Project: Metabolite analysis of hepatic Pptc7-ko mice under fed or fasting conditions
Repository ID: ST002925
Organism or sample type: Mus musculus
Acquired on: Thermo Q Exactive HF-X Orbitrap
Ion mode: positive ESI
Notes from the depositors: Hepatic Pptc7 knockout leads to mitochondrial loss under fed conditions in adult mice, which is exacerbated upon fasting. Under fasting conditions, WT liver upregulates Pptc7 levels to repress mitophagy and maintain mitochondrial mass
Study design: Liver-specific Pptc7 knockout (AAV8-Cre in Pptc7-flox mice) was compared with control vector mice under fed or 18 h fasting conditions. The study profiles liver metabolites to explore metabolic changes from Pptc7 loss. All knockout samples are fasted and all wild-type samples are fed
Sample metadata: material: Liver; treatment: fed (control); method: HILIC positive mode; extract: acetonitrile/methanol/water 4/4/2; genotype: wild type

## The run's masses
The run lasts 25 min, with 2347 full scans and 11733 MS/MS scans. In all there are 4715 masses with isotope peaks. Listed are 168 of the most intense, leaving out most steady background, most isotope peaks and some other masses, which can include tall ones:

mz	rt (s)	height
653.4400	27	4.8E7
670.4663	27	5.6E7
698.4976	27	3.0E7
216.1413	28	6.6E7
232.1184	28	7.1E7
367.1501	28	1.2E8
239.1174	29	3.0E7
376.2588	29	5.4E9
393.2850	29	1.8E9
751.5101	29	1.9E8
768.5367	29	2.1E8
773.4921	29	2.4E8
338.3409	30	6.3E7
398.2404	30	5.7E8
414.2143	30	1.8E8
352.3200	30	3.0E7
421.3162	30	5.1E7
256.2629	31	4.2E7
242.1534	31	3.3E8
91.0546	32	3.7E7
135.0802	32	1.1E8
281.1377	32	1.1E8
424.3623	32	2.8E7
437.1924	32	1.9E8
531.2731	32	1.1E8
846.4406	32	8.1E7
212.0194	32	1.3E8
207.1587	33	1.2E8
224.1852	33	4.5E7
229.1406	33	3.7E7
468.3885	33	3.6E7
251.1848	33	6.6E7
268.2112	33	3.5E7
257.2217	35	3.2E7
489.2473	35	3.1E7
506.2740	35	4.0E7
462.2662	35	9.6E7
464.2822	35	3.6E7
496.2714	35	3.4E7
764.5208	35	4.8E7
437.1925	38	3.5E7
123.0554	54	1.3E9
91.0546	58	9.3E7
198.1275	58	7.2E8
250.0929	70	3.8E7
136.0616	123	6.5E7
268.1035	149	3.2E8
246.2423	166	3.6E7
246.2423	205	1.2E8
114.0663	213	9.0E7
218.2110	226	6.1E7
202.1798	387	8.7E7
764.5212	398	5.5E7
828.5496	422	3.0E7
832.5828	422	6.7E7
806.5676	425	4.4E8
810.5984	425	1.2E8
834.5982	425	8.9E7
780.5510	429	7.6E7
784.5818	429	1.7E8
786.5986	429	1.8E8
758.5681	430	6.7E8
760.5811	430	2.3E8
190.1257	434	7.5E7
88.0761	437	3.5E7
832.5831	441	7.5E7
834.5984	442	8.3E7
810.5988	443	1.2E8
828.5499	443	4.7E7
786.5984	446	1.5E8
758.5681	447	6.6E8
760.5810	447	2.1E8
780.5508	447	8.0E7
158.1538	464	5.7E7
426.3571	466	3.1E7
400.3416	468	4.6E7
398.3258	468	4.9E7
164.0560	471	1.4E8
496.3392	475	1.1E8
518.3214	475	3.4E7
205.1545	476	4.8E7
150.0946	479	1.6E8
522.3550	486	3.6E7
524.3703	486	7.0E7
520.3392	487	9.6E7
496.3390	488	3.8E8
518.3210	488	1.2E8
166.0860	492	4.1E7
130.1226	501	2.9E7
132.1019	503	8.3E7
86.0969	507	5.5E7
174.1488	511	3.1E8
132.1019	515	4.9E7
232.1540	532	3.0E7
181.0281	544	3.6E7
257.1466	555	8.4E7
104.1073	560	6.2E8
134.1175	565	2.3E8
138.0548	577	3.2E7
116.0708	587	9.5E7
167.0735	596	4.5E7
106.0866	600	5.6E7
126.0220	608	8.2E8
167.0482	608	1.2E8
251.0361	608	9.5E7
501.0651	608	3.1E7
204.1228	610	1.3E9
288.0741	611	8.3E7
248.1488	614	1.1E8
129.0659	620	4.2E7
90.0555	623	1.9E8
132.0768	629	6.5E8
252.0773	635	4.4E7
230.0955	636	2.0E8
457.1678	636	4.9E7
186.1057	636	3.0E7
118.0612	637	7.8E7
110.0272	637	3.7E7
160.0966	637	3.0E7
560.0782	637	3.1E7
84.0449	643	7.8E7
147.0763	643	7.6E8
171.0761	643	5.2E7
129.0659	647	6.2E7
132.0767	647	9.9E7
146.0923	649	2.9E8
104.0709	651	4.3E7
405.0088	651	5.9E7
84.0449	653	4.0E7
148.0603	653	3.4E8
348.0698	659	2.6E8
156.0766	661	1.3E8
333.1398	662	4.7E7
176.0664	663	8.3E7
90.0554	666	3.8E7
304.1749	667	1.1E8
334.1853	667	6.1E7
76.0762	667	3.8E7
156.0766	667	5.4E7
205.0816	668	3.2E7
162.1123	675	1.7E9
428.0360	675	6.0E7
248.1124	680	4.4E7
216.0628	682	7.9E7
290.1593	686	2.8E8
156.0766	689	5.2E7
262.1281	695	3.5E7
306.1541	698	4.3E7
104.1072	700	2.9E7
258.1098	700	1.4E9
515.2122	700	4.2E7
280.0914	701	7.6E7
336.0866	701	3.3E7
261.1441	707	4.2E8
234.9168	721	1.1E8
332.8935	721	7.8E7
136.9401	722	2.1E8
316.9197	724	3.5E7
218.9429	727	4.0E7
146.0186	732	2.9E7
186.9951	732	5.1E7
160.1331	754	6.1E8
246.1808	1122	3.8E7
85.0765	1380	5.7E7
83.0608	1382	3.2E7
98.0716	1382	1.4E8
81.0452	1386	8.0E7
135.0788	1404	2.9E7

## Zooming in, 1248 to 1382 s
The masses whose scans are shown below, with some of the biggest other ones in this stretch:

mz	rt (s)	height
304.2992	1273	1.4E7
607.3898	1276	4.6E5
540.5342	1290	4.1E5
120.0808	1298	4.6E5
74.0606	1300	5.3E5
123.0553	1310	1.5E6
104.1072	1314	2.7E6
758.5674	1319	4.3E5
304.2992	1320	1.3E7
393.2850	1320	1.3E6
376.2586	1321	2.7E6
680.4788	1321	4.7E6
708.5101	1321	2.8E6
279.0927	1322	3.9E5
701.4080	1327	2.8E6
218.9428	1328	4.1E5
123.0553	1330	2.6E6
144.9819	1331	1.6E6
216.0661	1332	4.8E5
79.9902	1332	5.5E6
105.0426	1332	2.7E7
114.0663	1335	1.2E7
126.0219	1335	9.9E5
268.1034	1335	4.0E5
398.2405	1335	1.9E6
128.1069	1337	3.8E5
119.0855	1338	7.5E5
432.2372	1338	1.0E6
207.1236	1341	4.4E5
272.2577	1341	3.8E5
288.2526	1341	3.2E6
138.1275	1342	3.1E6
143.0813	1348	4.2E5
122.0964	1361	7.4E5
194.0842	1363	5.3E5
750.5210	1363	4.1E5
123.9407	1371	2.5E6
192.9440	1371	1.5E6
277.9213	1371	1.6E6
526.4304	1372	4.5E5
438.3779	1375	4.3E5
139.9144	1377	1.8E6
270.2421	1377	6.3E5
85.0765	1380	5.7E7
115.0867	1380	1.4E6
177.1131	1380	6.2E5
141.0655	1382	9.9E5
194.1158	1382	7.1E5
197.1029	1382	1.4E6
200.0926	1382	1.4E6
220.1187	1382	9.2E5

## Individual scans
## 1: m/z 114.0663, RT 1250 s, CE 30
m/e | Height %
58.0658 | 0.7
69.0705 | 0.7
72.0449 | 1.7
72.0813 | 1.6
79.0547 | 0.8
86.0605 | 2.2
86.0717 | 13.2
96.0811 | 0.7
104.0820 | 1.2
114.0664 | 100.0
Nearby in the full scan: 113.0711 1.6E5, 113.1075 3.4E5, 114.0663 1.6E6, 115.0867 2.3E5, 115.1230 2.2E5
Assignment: [M+H]+ of C4H7N3O; a weak lead is Creatinine, CN1CC(=O)NC1=N or something close to it. Confidence 0.53.
Peaks:
- 58.0658 = C3H8N+ (loss of CN2O)
- 72.0449 = C3H6NO+ (loss of CH2N2)
- 86.0717 = C3H8N3+ (loss of CO)
- 114.0664 = C4H8N3O+ (precursor)
Candidates, with the chance of each:
- Creatinine, CN1CC(=O)NC1=N as [M+H]+ (37%)
- Creatine, CN(CC(=O)O)C(=N)N as [M+H-H2O]+ (7%)
- not listed (56%)

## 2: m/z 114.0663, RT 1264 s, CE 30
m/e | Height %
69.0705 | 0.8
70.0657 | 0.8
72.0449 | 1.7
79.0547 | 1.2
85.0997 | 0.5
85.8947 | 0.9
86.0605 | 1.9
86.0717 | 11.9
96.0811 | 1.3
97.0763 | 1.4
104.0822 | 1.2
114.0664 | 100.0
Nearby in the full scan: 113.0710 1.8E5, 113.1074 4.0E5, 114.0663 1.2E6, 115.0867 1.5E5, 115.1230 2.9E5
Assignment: [M+H]+ of C4H7N3O; a weak lead is Creatinine, CN1CC(=O)NC1=N or something close to it. Confidence 0.53.
Peaks:
- 72.0449 = C3H6NO+ (loss of CH2N2)
- 86.0717 = C3H8N3+ (loss of CO)
- 114.0664 = C4H8N3O+ (precursor)
Candidates, with the chance of each:
- Creatinine, CN1CC(=O)NC1=N as [M+H]+ (38%)
- Creatine, CN(CC(=O)O)C(=N)N as [M+H-H2O]+ (7%)
- not listed (55%)

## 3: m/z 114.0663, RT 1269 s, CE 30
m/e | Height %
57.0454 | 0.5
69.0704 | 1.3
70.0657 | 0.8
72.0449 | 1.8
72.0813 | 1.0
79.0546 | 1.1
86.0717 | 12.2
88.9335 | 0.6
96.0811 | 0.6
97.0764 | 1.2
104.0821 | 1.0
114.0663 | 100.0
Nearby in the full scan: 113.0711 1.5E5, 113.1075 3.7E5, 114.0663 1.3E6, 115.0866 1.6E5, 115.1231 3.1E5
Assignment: [M+H]+ of C4H7N3O; a weak lead is Creatinine, CN1CC(=O)NC1=N or something close to it. Confidence 0.54.
Peaks:
- 57.0454 = C2H5N2+ (loss of C2H3NO)
- 72.0449 = C3H6NO+ (loss of CH2N2)
- 86.0717 = C3H8N3+ (loss of CO)
- 114.0663 = C4H8N3O+ (precursor)
Candidates, with the chance of each:
- Creatinine, CN1CC(=O)NC1=N as [M+H]+ (38%)
- Creatine, CN(CC(=O)O)C(=N)N as [M+H-H2O]+ (7%)
- not listed (55%)

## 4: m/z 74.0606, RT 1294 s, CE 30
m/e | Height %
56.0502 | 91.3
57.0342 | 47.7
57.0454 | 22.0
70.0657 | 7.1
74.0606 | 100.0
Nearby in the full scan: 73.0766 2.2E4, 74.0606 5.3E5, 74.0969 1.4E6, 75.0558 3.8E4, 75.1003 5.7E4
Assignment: Ion formula probably C3H8NO+. Confidence 0.89. The spectrum may be mixed.
Peaks:
- 56.0502 = C3H6N+ (loss of H2O)
- 57.0342 = C3H5O+ (loss of NH3)
- 74.0606 = C3H8NO+ (precursor)
Candidates for C3H7NO [M+H]+, with the chance of each:
- 2-aminoprop-2-en-1-ol, C=C(N)CO (15%)
- N-Methylacetamide, CNC(C)=O (11%)
- Propanamide, CCC(N)=O (9%)
- 3-aminoprop-2-en-1-ol, NC=CCO (8%)
- Aminoacetone, CC(=O)CN (7%)
- not listed (50%)

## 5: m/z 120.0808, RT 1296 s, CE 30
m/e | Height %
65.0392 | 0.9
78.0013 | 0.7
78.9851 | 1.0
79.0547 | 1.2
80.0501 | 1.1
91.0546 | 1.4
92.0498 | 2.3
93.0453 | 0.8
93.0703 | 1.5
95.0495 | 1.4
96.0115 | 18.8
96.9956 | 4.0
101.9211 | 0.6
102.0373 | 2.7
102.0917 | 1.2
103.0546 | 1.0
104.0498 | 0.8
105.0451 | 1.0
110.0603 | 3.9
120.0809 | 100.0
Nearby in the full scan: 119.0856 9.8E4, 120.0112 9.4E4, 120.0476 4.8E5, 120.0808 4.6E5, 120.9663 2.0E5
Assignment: Ion formula probably C8H10N+. This spectrum alone may not be enough to confirm it. The spectrum may be mixed.

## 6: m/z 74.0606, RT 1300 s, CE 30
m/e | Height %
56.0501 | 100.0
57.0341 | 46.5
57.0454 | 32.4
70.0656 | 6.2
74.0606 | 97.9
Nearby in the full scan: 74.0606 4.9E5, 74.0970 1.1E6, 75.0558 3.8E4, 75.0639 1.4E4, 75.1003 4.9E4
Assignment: Ion formula probably C3H8NO+. Confidence 0.83. The spectrum may be mixed.
Peaks:
- 56.0501 = C3H6N+ (loss of H2O)
- 57.0341 = C3H5O+ (loss of NH3)
- 74.0606 = C3H8NO+ (precursor)
Candidates for C3H7NO [M+H]+, with the chance of each:
- 2-aminoprop-2-en-1-ol, C=C(N)CO (9%)
- N-Methylacetamide, CNC(C)=O (8%)
- Propanamide, CCC(N)=O (7%)
- Aminoacetone, CC(=O)CN (6%)
- 3-aminoprop-2-en-1-ol, NC=CCO (6%)
- not listed (64%)

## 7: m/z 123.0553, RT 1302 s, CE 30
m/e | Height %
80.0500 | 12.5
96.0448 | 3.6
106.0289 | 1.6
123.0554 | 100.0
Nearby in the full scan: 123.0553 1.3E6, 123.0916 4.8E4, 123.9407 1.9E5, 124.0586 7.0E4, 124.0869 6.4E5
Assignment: [M+H]+ of C6H6N2O, probably Nicotinamide, NC(=O)c1cccnc1. Confidence 0.73. Class: Pyridines and derivatives.
Peaks:
- 80.0500 = C5H6N+ (loss of HNCO)
- 96.0448 = C5H6NO+ (loss of HCN)
- 106.0289 = C6H4NO+ (loss of NH3)
- 123.0554 = C6H7N2O+ (precursor)
Candidates for C6H6N2O [M+H]+, with the chance of each:
- Nicotinamide, NC(=O)c1cccnc1 (73%)
- not listed (27%)

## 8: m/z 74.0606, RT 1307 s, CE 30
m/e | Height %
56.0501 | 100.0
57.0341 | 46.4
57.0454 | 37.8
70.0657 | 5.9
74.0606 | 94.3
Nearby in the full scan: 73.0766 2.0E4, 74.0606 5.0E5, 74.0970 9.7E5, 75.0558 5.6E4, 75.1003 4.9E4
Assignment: Ion formula probably C3H8NO+. Confidence 0.83. The spectrum may be mixed.
Peaks:
- 56.0501 = C3H6N+ (loss of H2O)
- 57.0341 = C3H5O+ (loss of NH3)
- 74.0606 = C3H8NO+ (precursor)
Candidates for C3H7NO [M+H]+, with the chance of each:
- 2-aminoprop-2-en-1-ol, C=C(N)CO (9%)
- N-Methylacetamide, CNC(C)=O (8%)
- Propanamide, CCC(N)=O (7%)
- Aminoacetone, CC(=O)CN (6%)
- 3-aminoprop-2-en-1-ol, NC=CCO (6%)
- not listed (64%)

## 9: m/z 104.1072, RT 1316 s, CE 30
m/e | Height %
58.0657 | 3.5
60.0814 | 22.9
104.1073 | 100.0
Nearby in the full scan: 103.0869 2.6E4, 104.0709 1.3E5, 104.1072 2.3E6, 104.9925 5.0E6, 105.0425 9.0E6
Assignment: Ion formula probably C5H14NO+. Confidence 0.70.
Peaks:
- 58.0657 = C3H8N+ (loss of C2H6O)
- 60.0814 = C3H10N+ (loss of C2H4O)
- 104.1073 = C5H14NO+ (precursor)

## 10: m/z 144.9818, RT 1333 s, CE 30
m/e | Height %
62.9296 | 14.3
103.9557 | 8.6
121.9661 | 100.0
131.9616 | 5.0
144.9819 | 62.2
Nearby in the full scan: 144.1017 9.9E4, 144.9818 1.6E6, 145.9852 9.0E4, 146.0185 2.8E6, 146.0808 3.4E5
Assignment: Reads as inorganic or metal-containing ion. Confidence 0.80.

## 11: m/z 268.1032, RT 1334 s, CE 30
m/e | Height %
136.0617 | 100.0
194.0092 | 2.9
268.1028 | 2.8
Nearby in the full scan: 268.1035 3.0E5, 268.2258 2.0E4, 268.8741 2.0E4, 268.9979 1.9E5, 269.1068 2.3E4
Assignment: [M+H]+ of C10H13N5O4; best candidate, uncertain: Adenosine, Nc1ncnc2c1ncn2C1OC(CO)C(O)C1O. Confidence 0.64.
Peaks:
- 136.0617 = C5H6N5+
- 268.1028 = C10H14N5O4+ (precursor)
Candidates for C10H13N5O4 [M+H]+, with the chance of each:
- Adenosine, Nc1ncnc2c1ncn2C1OC(CO)C(O)C1O (64%)
- not listed (36%)

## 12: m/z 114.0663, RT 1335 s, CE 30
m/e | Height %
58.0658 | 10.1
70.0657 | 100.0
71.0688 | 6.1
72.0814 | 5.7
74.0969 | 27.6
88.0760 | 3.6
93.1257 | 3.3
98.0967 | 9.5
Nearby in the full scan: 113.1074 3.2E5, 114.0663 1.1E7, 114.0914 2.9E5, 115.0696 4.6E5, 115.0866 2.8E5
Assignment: Composition C4H8N3O+; not identified further. This scan alone may not settle the call.

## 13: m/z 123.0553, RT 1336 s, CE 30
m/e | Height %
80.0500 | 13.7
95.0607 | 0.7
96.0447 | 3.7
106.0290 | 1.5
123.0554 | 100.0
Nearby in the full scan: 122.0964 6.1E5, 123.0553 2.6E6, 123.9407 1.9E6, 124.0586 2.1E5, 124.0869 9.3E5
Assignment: [M+H]+ of C6H6N2O, probably Nicotinamide, NC(=O)c1cccnc1. Confidence 0.73. Class: Pyridines and derivatives.
Peaks:
- 80.0500 = C5H6N+ (loss of HNCO)
- 95.0607 = C5H7N2+ (loss of CO)
- 96.0447 = C5H6NO+ (loss of HCN)
- 106.0290 = C6H4NO+ (loss of NH3)
- 123.0554 = C6H7N2O+ (precursor)
Candidates for C6H6N2O [M+H]+, with the chance of each:
- Nicotinamide, NC(=O)c1cccnc1 (73%)
- not listed (27%)

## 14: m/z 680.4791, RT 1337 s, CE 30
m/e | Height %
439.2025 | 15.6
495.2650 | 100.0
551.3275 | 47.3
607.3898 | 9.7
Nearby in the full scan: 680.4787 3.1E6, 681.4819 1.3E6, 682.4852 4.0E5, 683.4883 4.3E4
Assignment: [M+NH4]+ of C42H63O4P; a weak lead is Tris(2,4-di-tert-butylphenyl)phosphate, CC(C)(C)c1ccc(OP(=O)(Oc2ccc(C(C)(C)C)cc2C(C)(C)C)Oc2ccc(C(C)(C)C)cc2C(C)(C)C)c(C(C)(C)C)c1 or something close to it. Confidence 0.63. Class: Organic phosphoric acids and derivatives.
Peaks:
- 439.2025 = C26H32O4P+
- 495.2650 = C30H40O4P+
- 551.3275 = C34H48O4P+
- 607.3898 = C38H56O4P+ (loss of C4H11N)
Candidates for C42H63O4P [M+NH4]+, with the chance of each:
- Tris(2,4-di-tert-butylphenyl)phosphate, CC(C)(C)c1ccc(OP(=O)(Oc2ccc(C(C)(C)C)cc2C(C)(C)C)Oc2ccc(C(C)(C)C)cc2C(C)(C)C)c(C(C)(C)C)c1 (32%)
- not listed (68%)

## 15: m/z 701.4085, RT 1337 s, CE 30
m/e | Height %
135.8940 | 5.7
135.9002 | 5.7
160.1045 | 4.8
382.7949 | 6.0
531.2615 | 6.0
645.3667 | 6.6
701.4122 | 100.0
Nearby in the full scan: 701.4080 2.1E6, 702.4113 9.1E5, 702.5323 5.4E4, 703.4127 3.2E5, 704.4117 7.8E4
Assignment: Composition C42H63KO4P+; not identified further. Another ion of the same compound would help confirm this.

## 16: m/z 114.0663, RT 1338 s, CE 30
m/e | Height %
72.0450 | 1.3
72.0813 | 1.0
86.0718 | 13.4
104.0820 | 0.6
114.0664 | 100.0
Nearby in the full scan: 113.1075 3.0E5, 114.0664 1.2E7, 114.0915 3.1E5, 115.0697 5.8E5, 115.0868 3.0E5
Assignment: [M+H]+ of C4H7N3O; probably Creatinine, CN1CC(=O)NC1=N or a near isomer. Confidence 0.71.
Peaks:
- 72.0450 = C3H6NO+ (loss of CH2N2)
- 86.0718 = C3H8N3+ (loss of CO)
- 114.0664 = C4H8N3O+ (precursor)
Candidates, with the chance of each:
- Creatinine, CN1CC(=O)NC1=N as [M+H]+ (36%)
- Creatine, CN(CC(=O)O)C(=N)N as [M+H-H2O]+ (5%)
- not listed (59%)

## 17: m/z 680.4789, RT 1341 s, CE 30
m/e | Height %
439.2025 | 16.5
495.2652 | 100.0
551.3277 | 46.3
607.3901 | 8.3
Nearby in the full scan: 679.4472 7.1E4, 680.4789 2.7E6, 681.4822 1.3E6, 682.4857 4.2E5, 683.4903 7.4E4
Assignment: [M+NH4]+ of C42H63O4P; a weak lead is Tris(2,4-di-tert-butylphenyl)phosphate, CC(C)(C)c1ccc(OP(=O)(Oc2ccc(C(C)(C)C)cc2C(C)(C)C)Oc2ccc(C(C)(C)C)cc2C(C)(C)C)c(C(C)(C)C)c1 or something close to it. Confidence 0.63. Class: Organic phosphoric acids and derivatives.
Peaks:
- 439.2025 = C26H32O4P+
- 495.2652 = C30H40O4P+
- 551.3277 = C34H48O4P+
- 607.3901 = C38H56O4P+ (loss of C4H11N)
Candidates for C42H63O4P [M+NH4]+, with the chance of each:
- Tris(2,4-di-tert-butylphenyl)phosphate, CC(C)(C)c1ccc(OP(=O)(Oc2ccc(C(C)(C)C)cc2C(C)(C)C)Oc2ccc(C(C)(C)C)cc2C(C)(C)C)c(C(C)(C)C)c1 (32%)
- not listed (68%)

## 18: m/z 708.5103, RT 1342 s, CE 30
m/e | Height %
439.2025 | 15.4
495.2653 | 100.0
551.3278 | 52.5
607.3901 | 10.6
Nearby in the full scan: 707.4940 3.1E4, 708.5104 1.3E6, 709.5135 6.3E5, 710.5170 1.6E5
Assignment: Formula candidates: C44H71NO4P+, score 0.33. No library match.

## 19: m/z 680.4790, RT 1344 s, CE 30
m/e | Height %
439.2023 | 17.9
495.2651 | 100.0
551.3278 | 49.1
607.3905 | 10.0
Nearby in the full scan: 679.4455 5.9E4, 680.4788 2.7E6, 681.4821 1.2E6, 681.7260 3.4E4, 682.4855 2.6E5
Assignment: [M+NH4]+ of C42H63O4P; a weak lead is Tris(2,4-di-tert-butylphenyl)phosphate, CC(C)(C)c1ccc(OP(=O)(Oc2ccc(C(C)(C)C)cc2C(C)(C)C)Oc2ccc(C(C)(C)C)cc2C(C)(C)C)c(C(C)(C)C)c1 or something close to it. Confidence 0.63. Class: Organic phosphoric acids and derivatives.
Peaks:
- 439.2023 = C26H32O4P+
- 495.2651 = C30H40O4P+
- 551.3278 = C34H48O4P+
- 607.3905 = C38H56O4P+ (loss of C4H11N)
Candidates for C42H63O4P [M+NH4]+, with the chance of each:
- Tris(2,4-di-tert-butylphenyl)phosphate, CC(C)(C)c1ccc(OP(=O)(Oc2ccc(C(C)(C)C)cc2C(C)(C)C)Oc2ccc(C(C)(C)C)cc2C(C)(C)C)c(C(C)(C)C)c1 (32%)
- not listed (68%)

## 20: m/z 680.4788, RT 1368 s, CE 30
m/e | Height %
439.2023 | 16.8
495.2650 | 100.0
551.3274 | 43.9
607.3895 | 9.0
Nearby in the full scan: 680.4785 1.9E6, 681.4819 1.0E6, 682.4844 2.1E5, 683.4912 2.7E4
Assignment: [M+NH4]+ of C42H63O4P; a weak lead is Tris(2,4-di-tert-butylphenyl)phosphate, CC(C)(C)c1ccc(OP(=O)(Oc2ccc(C(C)(C)C)cc2C(C)(C)C)Oc2ccc(C(C)(C)C)cc2C(C)(C)C)c(C(C)(C)C)c1 or something close to it. Confidence 0.63.
Peaks:
- 439.2023 = C26H32O4P+
- 495.2650 = C30H40O4P+
- 551.3274 = C34H48O4P+
- 607.3895 = C38H56O4P+ (loss of C4H11N)
Candidates for C42H63O4P [M+NH4]+, with the chance of each:
- Tris(2,4-di-tert-butylphenyl)phosphate, CC(C)(C)c1ccc(OP(=O)(Oc2ccc(C(C)(C)C)cc2C(C)(C)C)Oc2ccc(C(C)(C)C)cc2C(C)(C)C)c(C(C)(C)C)c1 (31%)
- not listed (69%)

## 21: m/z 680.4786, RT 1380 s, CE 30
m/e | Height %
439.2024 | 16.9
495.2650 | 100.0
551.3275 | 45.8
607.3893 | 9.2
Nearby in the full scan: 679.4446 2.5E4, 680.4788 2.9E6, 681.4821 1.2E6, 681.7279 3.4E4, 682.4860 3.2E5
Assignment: [M+NH4]+ of C42H63O4P; a weak lead is Tris(2,4-di-tert-butylphenyl)phosphate, CC(C)(C)c1ccc(OP(=O)(Oc2ccc(C(C)(C)C)cc2C(C)(C)C)Oc2ccc(C(C)(C)C)cc2C(C)(C)C)c(C(C)(C)C)c1 or something close to it. Confidence 0.63.
Peaks:
- 439.2024 = C26H32O4P+
- 495.2650 = C30H40O4P+
- 551.3275 = C34H48O4P+
- 607.3893 = C38H56O4P+ (loss of C4H11N)
Candidates for C42H63O4P [M+NH4]+, with the chance of each:
- Tris(2,4-di-tert-butylphenyl)phosphate, CC(C)(C)c1ccc(OP(=O)(Oc2ccc(C(C)(C)C)cc2C(C)(C)C)Oc2ccc(C(C)(C)C)cc2C(C)(C)C)c(C(C)(C)C)c1 (32%)
- not listed (68%)

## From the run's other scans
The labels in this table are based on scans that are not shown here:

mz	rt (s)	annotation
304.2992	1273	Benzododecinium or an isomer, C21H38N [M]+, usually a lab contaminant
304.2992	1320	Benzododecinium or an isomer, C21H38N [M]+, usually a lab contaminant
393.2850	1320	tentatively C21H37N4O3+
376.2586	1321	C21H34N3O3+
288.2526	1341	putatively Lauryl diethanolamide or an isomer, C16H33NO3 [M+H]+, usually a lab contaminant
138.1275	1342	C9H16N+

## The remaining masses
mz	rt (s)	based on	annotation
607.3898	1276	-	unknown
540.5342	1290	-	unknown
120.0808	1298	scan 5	tentatively C8H10N+ (the spectrum may be mixed)
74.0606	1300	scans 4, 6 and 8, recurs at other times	tentatively C3H8NO+ (the spectrum may be mixed) (perhaps background, or a peak's tail)
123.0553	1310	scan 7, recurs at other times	likely Nicotinamide, C6H6N2O [M+H]+ (perhaps background, or a peak's tail)
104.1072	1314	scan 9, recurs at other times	tentatively C5H14NO+ (perhaps background, or a peak's tail)
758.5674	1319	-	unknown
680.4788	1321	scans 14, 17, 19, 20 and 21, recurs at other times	tentatively Tris(2,4-di-tert-butylphenyl)phosphate or an isomer, C42H63O4P [M+NH4]+, usually a lab contaminant (perhaps background, or a peak's tail)
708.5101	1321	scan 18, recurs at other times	unknown (perhaps background, or a peak's tail)
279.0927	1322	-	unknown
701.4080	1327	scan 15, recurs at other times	probably C42H63KO4P+ (perhaps background, or a peak's tail)
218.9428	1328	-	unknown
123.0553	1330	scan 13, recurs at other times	likely Nicotinamide, C6H6N2O [M+H]+ (perhaps background, or a peak's tail)
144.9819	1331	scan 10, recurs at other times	probably an inorganic or metal-containing ion (perhaps background, or a peak's tail)
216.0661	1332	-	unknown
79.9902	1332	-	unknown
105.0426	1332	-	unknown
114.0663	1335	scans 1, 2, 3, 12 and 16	likely Creatinine or an isomer, C4H7N3O [M+H]+
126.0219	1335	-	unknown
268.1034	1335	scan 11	tentatively Adenosine, C10H13N5O4 [M+H]+
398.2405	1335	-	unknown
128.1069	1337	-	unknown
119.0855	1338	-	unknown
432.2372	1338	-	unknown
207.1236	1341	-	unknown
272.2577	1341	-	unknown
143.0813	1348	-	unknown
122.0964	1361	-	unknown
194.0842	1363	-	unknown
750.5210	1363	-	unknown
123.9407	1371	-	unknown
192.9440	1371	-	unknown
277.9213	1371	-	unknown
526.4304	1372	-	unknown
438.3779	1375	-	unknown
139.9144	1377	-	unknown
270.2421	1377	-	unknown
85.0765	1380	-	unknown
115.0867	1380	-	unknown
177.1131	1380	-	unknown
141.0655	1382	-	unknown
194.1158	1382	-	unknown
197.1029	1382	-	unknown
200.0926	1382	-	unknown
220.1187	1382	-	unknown